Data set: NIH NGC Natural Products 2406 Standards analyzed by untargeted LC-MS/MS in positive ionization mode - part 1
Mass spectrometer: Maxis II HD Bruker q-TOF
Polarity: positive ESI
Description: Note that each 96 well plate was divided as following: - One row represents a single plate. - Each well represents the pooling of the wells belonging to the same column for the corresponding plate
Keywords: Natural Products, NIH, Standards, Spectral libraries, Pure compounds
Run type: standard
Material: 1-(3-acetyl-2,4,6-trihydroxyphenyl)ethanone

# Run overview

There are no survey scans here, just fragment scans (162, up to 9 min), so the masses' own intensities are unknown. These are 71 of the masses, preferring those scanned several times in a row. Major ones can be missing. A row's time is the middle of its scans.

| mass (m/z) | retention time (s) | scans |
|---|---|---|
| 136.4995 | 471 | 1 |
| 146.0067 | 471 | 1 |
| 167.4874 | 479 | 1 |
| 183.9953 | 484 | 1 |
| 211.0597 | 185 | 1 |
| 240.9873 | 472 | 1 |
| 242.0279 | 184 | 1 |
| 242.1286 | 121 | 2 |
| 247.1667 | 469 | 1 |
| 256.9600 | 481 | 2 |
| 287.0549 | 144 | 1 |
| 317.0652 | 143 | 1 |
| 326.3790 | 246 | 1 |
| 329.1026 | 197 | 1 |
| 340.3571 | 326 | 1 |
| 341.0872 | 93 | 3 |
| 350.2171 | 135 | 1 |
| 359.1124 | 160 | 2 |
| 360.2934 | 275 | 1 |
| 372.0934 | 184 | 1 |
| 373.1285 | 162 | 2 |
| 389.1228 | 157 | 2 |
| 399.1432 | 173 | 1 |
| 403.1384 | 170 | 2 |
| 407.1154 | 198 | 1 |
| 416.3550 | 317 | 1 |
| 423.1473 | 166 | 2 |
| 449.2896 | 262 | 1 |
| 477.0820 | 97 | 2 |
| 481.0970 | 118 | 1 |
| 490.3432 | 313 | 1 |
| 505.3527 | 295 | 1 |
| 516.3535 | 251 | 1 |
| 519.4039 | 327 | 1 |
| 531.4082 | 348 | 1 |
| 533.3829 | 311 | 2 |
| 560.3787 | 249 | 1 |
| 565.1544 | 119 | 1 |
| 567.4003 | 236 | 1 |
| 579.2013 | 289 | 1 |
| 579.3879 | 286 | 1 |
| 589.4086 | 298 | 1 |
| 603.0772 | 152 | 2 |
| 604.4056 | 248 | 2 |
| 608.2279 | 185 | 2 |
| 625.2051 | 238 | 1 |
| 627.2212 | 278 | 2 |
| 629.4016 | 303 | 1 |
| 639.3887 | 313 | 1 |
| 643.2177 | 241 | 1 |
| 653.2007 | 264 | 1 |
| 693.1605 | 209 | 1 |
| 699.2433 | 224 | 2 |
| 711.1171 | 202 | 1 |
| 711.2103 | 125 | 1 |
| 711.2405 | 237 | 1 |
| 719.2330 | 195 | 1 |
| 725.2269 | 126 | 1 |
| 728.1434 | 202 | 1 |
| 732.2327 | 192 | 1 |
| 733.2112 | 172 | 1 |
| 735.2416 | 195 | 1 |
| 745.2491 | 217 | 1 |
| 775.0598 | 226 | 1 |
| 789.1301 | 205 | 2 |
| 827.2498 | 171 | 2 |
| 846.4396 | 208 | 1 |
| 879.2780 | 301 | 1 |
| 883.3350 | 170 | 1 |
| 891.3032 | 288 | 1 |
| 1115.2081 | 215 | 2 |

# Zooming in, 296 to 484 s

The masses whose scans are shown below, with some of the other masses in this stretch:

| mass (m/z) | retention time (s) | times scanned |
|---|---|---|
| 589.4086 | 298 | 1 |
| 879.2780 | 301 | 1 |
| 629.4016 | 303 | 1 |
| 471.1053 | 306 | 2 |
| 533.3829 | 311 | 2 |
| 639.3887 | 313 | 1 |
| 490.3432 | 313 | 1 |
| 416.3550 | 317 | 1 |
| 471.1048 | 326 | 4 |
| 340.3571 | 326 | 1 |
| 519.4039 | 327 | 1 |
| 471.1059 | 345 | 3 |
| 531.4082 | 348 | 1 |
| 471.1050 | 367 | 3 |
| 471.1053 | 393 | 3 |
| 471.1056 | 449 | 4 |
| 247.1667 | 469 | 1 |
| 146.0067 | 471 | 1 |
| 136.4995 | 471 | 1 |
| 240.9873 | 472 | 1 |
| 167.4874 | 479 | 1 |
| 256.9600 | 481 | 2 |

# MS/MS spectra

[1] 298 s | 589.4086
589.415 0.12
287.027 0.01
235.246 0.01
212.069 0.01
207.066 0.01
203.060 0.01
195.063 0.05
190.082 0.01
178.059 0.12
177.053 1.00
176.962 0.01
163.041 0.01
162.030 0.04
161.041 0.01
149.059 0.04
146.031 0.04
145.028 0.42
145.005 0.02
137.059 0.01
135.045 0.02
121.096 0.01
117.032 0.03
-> Tentative composition C35H57O7+. This spectrum alone may not be enough to confirm it.

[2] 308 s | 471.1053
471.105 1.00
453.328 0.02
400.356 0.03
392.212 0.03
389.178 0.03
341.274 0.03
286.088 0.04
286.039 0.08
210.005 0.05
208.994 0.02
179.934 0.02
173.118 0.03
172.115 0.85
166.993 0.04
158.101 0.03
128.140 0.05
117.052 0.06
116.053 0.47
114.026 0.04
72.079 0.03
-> Probably not a sample metabolite as such: aluminium adduct ion, AlC17H25O12Na+.

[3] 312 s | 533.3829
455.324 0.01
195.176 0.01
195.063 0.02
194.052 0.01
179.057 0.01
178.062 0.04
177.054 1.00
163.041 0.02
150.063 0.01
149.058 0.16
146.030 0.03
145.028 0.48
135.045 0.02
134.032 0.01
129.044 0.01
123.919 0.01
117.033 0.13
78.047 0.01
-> [M+H]+ of C32H52O6; probably COc1cc(C=CC(=O)OCCCCCCCCCCCCCCCCCCCCCC(=O)O)ccc1O or a near isomer. Likely class: Cinnamic acids and derivatives.
Peaks:
  177.054: C10H9O3+
  145.028: C9H5O2+
  117.033: C8H5O+

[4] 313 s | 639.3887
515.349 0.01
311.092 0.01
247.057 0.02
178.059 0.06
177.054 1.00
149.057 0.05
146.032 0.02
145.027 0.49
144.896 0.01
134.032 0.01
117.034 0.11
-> Tentative composition C38H55O8+.
Peaks:
  177.054: C10H9O3+
  117.034: C8H5O+

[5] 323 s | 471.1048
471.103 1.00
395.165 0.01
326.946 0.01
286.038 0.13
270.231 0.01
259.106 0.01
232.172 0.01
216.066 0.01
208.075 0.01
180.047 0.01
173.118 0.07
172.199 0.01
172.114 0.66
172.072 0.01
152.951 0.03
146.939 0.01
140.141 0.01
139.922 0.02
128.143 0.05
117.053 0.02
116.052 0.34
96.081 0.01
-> Probably not a sample metabolite as such: aluminium adduct ion, AlC17H25O12Na+.

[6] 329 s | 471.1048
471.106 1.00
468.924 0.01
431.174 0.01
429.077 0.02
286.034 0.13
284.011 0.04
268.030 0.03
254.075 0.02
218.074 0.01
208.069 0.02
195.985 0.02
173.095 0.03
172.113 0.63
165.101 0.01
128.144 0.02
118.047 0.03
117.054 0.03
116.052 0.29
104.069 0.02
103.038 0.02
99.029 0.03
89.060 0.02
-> Probably not a sample metabolite as such: aluminium adduct ion, AlC17H25O12Na+.

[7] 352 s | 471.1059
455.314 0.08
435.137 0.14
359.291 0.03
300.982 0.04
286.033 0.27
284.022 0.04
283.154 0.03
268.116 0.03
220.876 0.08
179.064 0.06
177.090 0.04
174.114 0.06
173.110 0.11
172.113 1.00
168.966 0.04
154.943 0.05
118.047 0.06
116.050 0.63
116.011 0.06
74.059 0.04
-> By mass alone: 172.113 C12H14N+, 116.050 C8H6N+. No confident formula. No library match.

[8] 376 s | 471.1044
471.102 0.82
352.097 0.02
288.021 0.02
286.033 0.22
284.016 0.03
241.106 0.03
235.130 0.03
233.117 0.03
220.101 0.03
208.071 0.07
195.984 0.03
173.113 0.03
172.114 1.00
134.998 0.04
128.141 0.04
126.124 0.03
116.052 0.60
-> Probably not a sample metabolite as such: aluminium adduct ion, AlC17H25O12Na+.

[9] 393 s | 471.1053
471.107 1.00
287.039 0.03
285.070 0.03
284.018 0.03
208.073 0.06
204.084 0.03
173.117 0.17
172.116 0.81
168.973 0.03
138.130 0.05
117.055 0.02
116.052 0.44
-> Tentative formulas, best first: C19H23N2O10S+, score 0.45. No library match.

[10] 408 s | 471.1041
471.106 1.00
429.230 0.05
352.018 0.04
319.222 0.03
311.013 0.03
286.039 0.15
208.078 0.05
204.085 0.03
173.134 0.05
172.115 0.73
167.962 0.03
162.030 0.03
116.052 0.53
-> Probably not a sample metabolite as such: aluminium adduct ion, AlC17H25O12Na+.

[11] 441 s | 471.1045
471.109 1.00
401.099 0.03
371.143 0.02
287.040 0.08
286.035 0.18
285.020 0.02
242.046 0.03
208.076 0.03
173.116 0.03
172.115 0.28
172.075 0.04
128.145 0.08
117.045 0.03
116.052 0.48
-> Probably not a sample metabolite as such: aluminium adduct ion, AlC17H25O12Na+.

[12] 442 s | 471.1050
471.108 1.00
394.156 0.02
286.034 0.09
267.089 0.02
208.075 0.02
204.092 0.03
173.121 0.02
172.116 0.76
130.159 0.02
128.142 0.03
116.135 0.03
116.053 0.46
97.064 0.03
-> Probably not a sample metabolite as such: aluminium adduct ion, AlC17H25O12Na+.

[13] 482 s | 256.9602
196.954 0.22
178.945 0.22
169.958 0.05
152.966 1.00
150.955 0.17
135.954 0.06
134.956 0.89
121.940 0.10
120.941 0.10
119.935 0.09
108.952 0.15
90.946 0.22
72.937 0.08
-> Reads as inorganic or metal-containing ion.

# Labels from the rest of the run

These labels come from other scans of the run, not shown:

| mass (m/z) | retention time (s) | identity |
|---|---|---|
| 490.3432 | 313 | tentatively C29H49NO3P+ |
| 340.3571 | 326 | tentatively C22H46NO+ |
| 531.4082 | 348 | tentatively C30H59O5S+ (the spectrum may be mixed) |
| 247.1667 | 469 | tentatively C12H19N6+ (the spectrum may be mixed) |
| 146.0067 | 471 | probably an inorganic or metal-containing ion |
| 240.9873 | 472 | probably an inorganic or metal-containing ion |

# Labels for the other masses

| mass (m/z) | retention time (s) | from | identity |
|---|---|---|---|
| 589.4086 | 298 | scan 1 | tentatively C35H57O7+ |
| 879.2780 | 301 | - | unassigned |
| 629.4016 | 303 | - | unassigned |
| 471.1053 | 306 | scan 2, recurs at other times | probably an aluminium adduct ion (perhaps background, or a peak's tail) |
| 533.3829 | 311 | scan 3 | likely COc1cc(C=CC(=O)OCCCCCCCCCCCCCCCCCCCCCC(=O)O)ccc1O or an isomer, C32H52O6 [M+H]+ |
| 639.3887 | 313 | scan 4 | tentatively C38H55O8+ |
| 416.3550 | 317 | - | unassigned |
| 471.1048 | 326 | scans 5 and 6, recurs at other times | probably an aluminium adduct ion (perhaps background, or a peak's tail) |
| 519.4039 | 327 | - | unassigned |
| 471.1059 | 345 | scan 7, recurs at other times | unassigned (perhaps background, or a peak's tail) |
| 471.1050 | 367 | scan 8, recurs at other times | probably an aluminium adduct ion (perhaps background, or a peak's tail) |
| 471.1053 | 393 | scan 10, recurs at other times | probably an aluminium adduct ion (perhaps background, or a peak's tail) |
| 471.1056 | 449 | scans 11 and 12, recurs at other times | probably an aluminium adduct ion (perhaps background, or a peak's tail) |
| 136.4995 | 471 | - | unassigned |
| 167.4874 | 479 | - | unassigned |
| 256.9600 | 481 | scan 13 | probably an inorganic or metal-containing ion |